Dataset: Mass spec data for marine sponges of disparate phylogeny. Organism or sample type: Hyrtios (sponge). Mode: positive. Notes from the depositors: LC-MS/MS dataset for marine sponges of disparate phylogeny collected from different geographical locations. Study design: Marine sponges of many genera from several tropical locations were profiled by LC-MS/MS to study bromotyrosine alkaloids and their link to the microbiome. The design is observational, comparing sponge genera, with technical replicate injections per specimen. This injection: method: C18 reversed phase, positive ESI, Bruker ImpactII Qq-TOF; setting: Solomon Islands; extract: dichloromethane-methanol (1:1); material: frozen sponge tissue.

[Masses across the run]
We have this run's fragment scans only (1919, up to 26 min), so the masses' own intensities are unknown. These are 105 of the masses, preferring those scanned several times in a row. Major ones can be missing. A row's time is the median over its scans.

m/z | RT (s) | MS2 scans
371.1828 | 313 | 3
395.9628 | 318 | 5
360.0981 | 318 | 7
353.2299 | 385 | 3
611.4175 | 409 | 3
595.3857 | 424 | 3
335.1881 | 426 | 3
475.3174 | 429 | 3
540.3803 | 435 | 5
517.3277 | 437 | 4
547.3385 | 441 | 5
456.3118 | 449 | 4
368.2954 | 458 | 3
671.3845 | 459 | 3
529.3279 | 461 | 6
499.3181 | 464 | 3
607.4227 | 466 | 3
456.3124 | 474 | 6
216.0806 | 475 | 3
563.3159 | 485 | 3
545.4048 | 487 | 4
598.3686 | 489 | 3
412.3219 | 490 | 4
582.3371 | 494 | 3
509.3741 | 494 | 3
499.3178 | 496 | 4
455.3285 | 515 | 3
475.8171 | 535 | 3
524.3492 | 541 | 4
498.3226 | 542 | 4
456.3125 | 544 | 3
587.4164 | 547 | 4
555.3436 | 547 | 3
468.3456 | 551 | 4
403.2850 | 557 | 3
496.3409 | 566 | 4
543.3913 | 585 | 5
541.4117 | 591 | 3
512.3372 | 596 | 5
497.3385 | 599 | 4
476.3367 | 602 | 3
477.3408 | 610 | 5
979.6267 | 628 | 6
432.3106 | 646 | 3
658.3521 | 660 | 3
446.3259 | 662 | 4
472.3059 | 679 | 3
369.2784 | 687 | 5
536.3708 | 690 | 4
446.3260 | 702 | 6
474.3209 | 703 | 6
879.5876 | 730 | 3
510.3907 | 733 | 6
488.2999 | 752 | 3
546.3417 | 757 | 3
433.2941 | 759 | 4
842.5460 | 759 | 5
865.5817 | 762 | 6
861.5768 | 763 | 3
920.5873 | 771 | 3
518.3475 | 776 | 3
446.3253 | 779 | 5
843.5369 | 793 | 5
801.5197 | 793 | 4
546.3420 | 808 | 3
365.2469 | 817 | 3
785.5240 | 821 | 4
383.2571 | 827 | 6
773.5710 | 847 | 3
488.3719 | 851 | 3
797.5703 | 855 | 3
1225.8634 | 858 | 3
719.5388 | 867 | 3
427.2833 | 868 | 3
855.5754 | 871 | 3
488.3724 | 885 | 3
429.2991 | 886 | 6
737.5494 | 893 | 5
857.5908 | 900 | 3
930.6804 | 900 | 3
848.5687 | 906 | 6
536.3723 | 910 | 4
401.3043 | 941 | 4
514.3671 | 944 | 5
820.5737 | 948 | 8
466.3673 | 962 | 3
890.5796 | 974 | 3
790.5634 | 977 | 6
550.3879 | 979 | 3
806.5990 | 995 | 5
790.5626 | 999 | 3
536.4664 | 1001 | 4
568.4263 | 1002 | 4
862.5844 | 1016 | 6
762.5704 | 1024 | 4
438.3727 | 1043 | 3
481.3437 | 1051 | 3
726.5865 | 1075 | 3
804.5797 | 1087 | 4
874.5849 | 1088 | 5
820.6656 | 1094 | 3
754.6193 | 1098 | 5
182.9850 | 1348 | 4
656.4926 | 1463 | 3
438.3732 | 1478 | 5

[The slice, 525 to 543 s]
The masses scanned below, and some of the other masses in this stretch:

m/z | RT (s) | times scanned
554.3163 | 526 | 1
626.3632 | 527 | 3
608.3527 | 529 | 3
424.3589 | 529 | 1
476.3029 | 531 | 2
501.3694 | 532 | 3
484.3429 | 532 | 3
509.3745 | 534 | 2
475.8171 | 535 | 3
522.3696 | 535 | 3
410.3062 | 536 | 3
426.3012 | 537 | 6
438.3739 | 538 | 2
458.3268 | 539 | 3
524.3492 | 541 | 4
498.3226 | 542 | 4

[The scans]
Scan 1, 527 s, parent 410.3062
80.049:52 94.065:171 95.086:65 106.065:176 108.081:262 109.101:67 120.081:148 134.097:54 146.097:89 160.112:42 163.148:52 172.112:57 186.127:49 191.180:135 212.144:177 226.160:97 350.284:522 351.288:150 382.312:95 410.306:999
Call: C27H40NO2+; most likely C27H39NO2 as [M+H]+. No structure assigned. Estimated probability 0.83.
Fragment ions:
410.306 = precursor
350.284 = C25H36N+ (C2H4O2 lost)
212.144 = C15H18N+ (C12H22O2 lost)
186.127 = C13H16N+
172.112 = C12H14N+
163.148 = C12H19+
160.112 = C11H14N+
146.097 = C10H12N+
134.097 = C9H12N+
120.081 = C8H10N+
109.101 = C8H13+
108.081 = C7H10N+
106.065 = C7H8N+
95.086 = C7H11+
94.065 = C6H8N+
80.049 = C5H6N+
Structure candidates for C27H39NO2 [M+H]+, most likely first:
14% CC(=O)OC1CC2C3(C)CCCC(C)(C)C3CCC2(C)C2C=Cc3c[nH]cc3C12C (in silico)
86% none of these

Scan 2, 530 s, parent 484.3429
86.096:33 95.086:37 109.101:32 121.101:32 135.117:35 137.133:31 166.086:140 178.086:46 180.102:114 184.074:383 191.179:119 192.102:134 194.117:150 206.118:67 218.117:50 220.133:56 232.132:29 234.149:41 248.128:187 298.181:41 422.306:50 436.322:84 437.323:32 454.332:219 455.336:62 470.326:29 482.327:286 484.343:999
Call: Neutral losses: CH2O to 454.332. Tentative formulas, best first: C30H46NO4+, score 0.61; C27H50NO4S+, score 0.10. If C30H46NO4+: peaks explained: 470.326 C29H44NO4+, 454.332 C29H44NO3+, 436.322 C29H42NO2+, 422.306 C28H40NO2+, 298.181 C19H24NO2+, 248.128 C14H18NO3+, 234.149 C14H20NO2+, 232.132 C14H18NO2+, 220.133 C13H18NO2+, 218.117 C13H16NO2+, 206.118 C12H16NO2+, 194.117 C11H16NO2+, 192.102 C11H14NO2+, 180.102 C10H14NO2+, 178.086 C10H12NO2+, 166.086 C9H12NO2+, 137.133 C10H17+, 135.117 C10H15+, 121.101 C9H13+, 109.101 C8H13+, 95.086 C7H11+, 86.096 C5H12N+. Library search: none.

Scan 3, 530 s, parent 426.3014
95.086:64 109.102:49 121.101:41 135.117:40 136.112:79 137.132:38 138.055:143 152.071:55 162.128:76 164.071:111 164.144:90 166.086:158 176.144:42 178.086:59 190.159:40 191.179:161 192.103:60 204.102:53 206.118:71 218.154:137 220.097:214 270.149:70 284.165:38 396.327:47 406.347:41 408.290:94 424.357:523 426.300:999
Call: Tentative composition C27H40NO3+. Estimated probability 0.63.
Fragment ions:
426.300 = precursor
408.290 = C27H38NO2+ (H2O lost)
284.165 = C18H22NO2+ (C9H18O lost)
270.149 = C17H20NO2+ (C10H20O lost)
220.097 = C12H14NO3+
218.154 = C14H20NO+
206.118 = C12H16NO2+
204.102 = C12H14NO2+
192.103 = C11H14NO2+
190.159 = C13H20N+
178.086 = C10H12NO2+
176.144 = C12H18N+
166.086 = C9H12NO2+
164.144 = C11H18N+
164.071 = C9H10NO2+
162.128 = C11H16N+
152.071 = C8H10NO2+
138.055 = C7H8NO2+
137.132 = C10H17+
136.112 = C9H14N+
135.117 = C10H15+
121.101 = C9H13+
109.102 = C8H13+
95.086 = C7H11+

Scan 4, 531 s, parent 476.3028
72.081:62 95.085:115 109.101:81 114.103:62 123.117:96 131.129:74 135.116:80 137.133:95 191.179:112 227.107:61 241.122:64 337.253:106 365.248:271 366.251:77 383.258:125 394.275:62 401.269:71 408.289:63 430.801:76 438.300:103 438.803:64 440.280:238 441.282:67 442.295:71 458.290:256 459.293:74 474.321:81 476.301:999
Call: Neutral losses: H2O to 458.290, 2 H2O to 440.280, C2H5NO2 to 401.269. By mass alone: 137.133 C10H17+, 135.116 C10H15+, 131.129 C5H15N4+, 123.117 C9H15+, 109.101 C8H13+, 95.085 C7H11+, 72.081 C4H10N+. Formula: undetermined. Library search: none.

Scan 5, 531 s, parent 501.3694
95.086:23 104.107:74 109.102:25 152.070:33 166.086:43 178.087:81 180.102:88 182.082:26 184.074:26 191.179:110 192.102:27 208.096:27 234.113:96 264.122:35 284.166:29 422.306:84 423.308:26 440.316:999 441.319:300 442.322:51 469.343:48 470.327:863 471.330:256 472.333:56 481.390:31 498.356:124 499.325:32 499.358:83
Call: Tentative composition C30H49N2O4+. Estimated probability 0.76.
Fragment ions:
470.327 = C29H44NO4+ (CH5N lost)
469.343 = C29H45N2O3+ (CH4O lost)
440.316 = C28H42NO3+ (C2H7NO lost)
422.306 = C28H40NO2+
234.113 = C13H16NO3+
180.102 = C10H14NO2+
178.087 = C10H12NO2+
166.086 = C9H12NO2+
104.107 = C5H14NO+

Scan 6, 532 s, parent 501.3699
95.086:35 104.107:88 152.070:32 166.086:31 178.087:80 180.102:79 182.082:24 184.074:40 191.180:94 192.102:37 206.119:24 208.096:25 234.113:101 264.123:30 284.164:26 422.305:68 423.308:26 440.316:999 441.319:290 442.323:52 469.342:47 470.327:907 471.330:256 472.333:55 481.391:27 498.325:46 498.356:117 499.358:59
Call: Tentative composition C30H49N2O4+. Estimated probability 0.76.
Fragment ions:
470.327 = C29H44NO4+ (CH5N lost)
469.342 = C29H45N2O3+ (CH4O lost)
440.316 = C28H42NO3+ (C2H7NO lost)
422.305 = C28H40NO2+
234.113 = C13H16NO3+
180.102 = C10H14NO2+
178.087 = C10H12NO2+
104.107 = C5H14NO+

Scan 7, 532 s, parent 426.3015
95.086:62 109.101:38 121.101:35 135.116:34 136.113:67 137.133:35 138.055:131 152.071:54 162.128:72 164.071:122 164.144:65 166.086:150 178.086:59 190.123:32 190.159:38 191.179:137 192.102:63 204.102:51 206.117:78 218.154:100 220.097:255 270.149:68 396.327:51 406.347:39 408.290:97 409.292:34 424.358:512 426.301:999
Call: Tentative composition C27H40NO3+. Estimated probability 0.63.
Fragment ions:
426.301 = precursor
408.290 = C27H38NO2+ (H2O lost)
270.149 = C17H20NO2+ (C10H20O lost)
220.097 = C12H14NO3+
218.154 = C14H20NO+
206.117 = C12H16NO2+
204.102 = C12H14NO2+
192.102 = C11H14NO2+
190.159 = C13H20N+
190.123 = C12H16NO+
178.086 = C10H12NO2+
166.086 = C9H12NO2+
164.144 = C11H18N+
164.071 = C9H10NO2+
162.128 = C11H16N+
152.071 = C8H10NO2+
138.055 = C7H8NO2+
137.133 = C10H17+
136.113 = C9H14N+
135.116 = C10H15+
121.101 = C9H13+
109.101 = C8H13+
95.086 = C7H11+

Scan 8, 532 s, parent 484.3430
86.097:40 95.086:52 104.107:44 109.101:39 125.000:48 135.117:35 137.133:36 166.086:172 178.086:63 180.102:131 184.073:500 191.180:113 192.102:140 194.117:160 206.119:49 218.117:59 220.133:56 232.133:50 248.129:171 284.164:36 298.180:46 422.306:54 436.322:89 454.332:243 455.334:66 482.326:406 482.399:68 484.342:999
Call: Neutral losses: CH2O to 454.332. Tentative formulas, best first: C30H46NO4+, score 0.55; C27H50NO4S+, score 0.15. If C30H46NO4+: fragment formulas: 454.332 C29H44NO3+, 436.322 C29H42NO2+, 422.306 C28H40NO2+, 298.180 C19H24NO2+, 284.164 C18H22NO2+, 248.129 C14H18NO3+, 232.133 C14H18NO2+, 220.133 C13H18NO2+, 218.117 C13H16NO2+, 194.117 C11H16NO2+, 192.102 C11H14NO2+, 180.102 C10H14NO2+, 178.086 C10H12NO2+, 166.086 C9H12NO2+, 137.133 C10H17+, 135.117 C10H15+, 109.101 C8H13+, 104.107 C5H14NO+, 95.086 C7H11+, 86.097 C5H12N+. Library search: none.

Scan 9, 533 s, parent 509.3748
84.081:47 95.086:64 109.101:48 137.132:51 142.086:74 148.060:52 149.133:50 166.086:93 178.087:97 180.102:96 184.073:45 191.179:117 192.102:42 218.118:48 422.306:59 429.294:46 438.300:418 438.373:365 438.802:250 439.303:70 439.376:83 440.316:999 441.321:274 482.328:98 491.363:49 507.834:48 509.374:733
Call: Tentative formulas, best first: C32H49N2O3+, score 0.57. Top candidate: [M+H]+ of C32H48N2O3. If C32H49N2O3+: peaks explained: 491.363 C32H47N2O2+, 440.316 C28H42NO3+, 438.373 C30H48NO+, 438.300 C28H40NO3+, 422.306 C28H40NO2+, 218.118 C13H16NO2+, 192.102 C11H14NO2+, 180.102 C10H14NO2+, 178.087 C10H12NO2+, 166.086 C9H12NO2+, 142.086 C7H12NO2+, 137.132 C10H17+, 109.101 C8H13+, 95.086 C7H11+, 84.081 C5H10N+. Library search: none.

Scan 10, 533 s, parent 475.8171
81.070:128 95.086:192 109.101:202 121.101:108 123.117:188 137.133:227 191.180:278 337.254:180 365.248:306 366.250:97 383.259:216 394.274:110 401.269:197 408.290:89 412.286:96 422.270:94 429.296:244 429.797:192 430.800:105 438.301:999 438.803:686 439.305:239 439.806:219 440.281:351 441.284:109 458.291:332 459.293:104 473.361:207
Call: By mass alone: 137.133 C10H17+, 123.117 C9H15+, 121.101 C9H13+, 109.101 C8H13+, 95.086 C7H11+, 81.070 C6H9+. Formula: undetermined. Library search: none.

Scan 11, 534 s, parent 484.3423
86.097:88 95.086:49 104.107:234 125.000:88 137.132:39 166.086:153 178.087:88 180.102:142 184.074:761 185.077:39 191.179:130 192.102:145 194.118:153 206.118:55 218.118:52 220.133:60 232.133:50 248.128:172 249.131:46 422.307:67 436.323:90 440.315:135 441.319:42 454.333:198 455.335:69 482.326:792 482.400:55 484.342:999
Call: By mass alone: 104.107 C5H14NO+, 95.086 C7H11+, 86.097 C5H12N+. Formula: undetermined. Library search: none.

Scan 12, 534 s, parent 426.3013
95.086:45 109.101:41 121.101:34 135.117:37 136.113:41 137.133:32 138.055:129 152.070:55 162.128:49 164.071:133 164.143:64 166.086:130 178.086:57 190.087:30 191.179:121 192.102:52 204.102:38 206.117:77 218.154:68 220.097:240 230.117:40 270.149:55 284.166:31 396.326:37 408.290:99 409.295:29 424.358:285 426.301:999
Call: C27H40NO3+; most likely C27H39NO3 as [M+H]+. No structure assigned. Estimated probability 0.78.
Fragment ions:
426.301 = precursor
408.290 = C27H38NO2+ (H2O lost)
270.149 = C17H20NO2+ (C10H20O lost)
230.117 = C14H16NO2+ (C13H24O lost)
220.097 = C12H14NO3+
218.154 = C14H20NO+
206.117 = C12H16NO2+
204.102 = C12H14NO2+
192.102 = C11H14NO2+
190.087 = C11H12NO2+
178.086 = C10H12NO2+
166.086 = C9H12NO2+
164.143 = C11H18N+
164.071 = C9H10NO2+
162.128 = C11H16N+
152.070 = C8H10NO2+
138.055 = C7H8NO2+
137.133 = C10H17+
136.113 = C9H14N+
135.117 = C10H15+
121.101 = C9H13+
109.101 = C8H13+
95.086 = C7H11+

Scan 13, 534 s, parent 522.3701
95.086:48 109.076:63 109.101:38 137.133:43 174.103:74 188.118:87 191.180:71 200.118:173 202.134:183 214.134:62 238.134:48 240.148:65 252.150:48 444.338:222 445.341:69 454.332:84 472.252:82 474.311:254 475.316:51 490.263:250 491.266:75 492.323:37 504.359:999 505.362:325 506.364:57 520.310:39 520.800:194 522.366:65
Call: C32H48N3O3+; most likely C32H47N3O3 as [M+H]+. No structure assigned. Estimated probability 0.84.
Fragment ions:
522.366 = precursor
504.359 = C32H46N3O2+ (H2O lost)
474.311 = C30H40N3O2+
454.332 = C29H44NO3+ (C3H4N2 lost)
240.148 = C15H18N3+
214.134 = C13H16N3+
202.134 = C12H16N3+
200.118 = C12H14N3+
188.118 = C11H14N3+
174.103 = C10H12N3+
137.133 = C10H17+
109.076 = C6H9N2+
95.086 = C7H11+

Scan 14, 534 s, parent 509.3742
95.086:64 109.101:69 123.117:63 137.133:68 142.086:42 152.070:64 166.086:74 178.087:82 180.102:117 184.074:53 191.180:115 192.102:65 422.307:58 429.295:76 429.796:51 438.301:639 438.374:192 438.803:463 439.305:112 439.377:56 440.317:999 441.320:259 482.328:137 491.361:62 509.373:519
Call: By mass alone: 137.133 C10H17+, 123.117 C9H15+, 109.101 C8H13+, 95.086 C7H11+. Formula: undetermined. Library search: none.

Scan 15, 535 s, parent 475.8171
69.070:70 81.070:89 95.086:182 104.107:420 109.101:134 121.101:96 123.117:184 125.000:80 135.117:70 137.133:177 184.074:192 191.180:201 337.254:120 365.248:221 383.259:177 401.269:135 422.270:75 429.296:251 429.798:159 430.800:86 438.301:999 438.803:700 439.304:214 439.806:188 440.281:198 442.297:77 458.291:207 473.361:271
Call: By mass alone: 137.133 C10H17+, 135.117 C10H15+, 123.117 C9H15+, 121.101 C9H13+, 109.101 C8H13+, 104.107 C5H14NO+, 95.086 C7H11+, 81.070 C6H9+, 69.070 C5H9+. Formula: undetermined. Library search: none.

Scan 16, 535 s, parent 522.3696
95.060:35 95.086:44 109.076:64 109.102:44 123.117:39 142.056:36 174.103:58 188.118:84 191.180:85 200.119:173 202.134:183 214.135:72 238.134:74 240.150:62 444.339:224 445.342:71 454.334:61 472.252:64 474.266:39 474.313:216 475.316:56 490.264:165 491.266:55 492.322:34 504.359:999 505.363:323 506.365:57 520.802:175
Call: C32H48N3O3+; most likely C32H47N3O3 as [M+H]+. No structure assigned. Estimated probability 0.84.
Fragment ions:
504.359 = C32H46N3O2+ (H2O lost)
474.313 = C30H40N3O2+
238.134 = C15H16N3+
202.134 = C12H16N3+
200.119 = C12H14N3+
188.118 = C11H14N3+
174.103 = C10H12N3+
109.102 = C8H13+
109.076 = C6H9N2+
95.086 = C7H11+

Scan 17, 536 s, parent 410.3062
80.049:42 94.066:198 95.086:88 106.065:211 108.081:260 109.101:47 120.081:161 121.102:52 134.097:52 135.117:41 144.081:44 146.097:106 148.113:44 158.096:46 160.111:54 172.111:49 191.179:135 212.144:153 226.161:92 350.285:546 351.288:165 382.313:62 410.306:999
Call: C27H40NO2+; most likely C27H39NO2 as [M+H]+. No structure assigned. Estimated probability 0.82.
Fragment ions:
410.306 = precursor
350.285 = C25H36N+ (C2H4O2 lost)
212.144 = C15H18N+ (C12H22O2 lost)
172.111 = C12H14N+
160.111 = C11H14N+
158.096 = C11H12N+
148.113 = C10H14N+
146.097 = C10H12N+
144.081 = C10H10N+
135.117 = C10H15+
121.102 = C9H13+
120.081 = C8H10N+
109.101 = C8H13+
108.081 = C7H10N+
106.065 = C7H8N+
95.086 = C7H11+
94.066 = C6H8N+
80.049 = C5H6N+
Structure candidates for C27H39NO2 [M+H]+, most likely first:
14% CC(=O)OC1CC2C3(C)CCCC(C)(C)C3CCC2(C)C2C=Cc3c[nH]cc3C12C (in silico)
86% none of these

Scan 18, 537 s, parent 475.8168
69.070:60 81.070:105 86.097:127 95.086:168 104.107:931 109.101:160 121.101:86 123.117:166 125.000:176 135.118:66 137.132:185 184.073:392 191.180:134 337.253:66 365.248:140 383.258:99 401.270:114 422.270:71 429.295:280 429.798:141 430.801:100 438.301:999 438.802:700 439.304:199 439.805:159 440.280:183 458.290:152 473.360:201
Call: By mass alone: 137.132 C10H17+, 123.117 C9H15+, 121.101 C9H13+, 109.101 C8H13+, 104.107 C5H14NO+, 95.086 C7H11+, 86.097 C5H12N+, 81.070 C6H9+, 69.070 C5H9+. Formula: undetermined. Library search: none.

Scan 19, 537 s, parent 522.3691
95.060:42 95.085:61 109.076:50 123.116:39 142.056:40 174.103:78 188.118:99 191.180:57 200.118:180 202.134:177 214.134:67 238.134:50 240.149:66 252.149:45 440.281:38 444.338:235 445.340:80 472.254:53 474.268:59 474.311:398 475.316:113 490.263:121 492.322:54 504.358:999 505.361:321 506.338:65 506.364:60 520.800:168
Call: C32H48N3O3+; most likely C32H47N3O3 as [M+H]+. No structure assigned. Estimated probability 0.84.
Fragment ions:
506.338 = C31H44N3O3+ (CH4 lost)
504.358 = C32H46N3O2+ (H2O lost)
492.322 = C30H42N3O3+ (C2H6 lost)
474.311 = C30H40N3O2+
252.149 = C16H18N3+
240.149 = C15H18N3+
214.134 = C13H16N3+
202.134 = C12H16N3+
200.118 = C12H14N3+
188.118 = C11H14N3+
174.103 = C10H12N3+
109.076 = C6H9N2+
95.085 = C7H11+
95.060 = C5H7N2+

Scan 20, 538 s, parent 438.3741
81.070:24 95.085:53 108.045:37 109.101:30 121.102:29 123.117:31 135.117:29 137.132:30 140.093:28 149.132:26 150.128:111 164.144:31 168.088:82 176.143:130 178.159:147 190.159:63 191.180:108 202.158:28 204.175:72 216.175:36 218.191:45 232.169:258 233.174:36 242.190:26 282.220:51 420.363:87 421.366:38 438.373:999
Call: C30H48NO+; most likely C30H47NO as [M+H]+. No structure assigned. Estimated probability 0.80.
Fragment ions:
438.373 = precursor
420.363 = C30H46N+ (H2O lost)
282.220 = C20H28N+ (C10H20O lost)
242.190 = C17H24N+ (C13H24O lost)
232.169 = C15H22NO+
216.175 = C15H22N+
204.175 = C14H22N+
202.158 = C14H20N+
190.159 = C13H20N+
178.159 = C12H20N+
176.143 = C12H18N+
150.128 = C10H16N+
149.132 = C11H17+
137.132 = C10H17+
135.117 = C10H15+
123.117 = C9H15+
121.102 = C9H13+
109.101 = C8H13+
108.045 = C6H6NO+
95.085 = C7H11+
81.070 = C6H9+

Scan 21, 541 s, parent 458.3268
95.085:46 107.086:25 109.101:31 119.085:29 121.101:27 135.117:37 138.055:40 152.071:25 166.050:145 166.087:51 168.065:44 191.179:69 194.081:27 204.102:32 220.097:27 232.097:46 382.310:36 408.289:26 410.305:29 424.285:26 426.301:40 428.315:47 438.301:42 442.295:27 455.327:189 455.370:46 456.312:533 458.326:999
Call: By mass alone: 168.065 C8H10NO3+, 138.055 C7H8NO2+, 135.117 C10H15+, 121.101 C9H13+, 119.085 C9H11+, 109.101 C8H13+, 95.085 C7H11+. Formula: undetermined. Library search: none.

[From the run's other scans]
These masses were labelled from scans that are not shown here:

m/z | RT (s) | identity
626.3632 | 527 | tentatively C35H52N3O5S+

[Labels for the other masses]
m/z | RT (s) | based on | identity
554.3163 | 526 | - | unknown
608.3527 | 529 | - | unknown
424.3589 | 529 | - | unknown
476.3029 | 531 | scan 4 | unknown
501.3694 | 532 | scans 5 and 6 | tentatively C30H49N2O4+
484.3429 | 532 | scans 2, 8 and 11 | unknown
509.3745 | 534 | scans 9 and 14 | unknown
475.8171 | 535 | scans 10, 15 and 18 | unknown
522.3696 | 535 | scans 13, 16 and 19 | probably C32H47N3O3 [M+H]+
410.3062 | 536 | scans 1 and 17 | probably C27H39NO2 [M+H]+
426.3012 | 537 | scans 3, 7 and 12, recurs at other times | probably C27H39NO3 [M+H]+ (perhaps background, or a peak's tail)
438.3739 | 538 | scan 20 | probably C30H47NO [M+H]+
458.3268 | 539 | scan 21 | unknown
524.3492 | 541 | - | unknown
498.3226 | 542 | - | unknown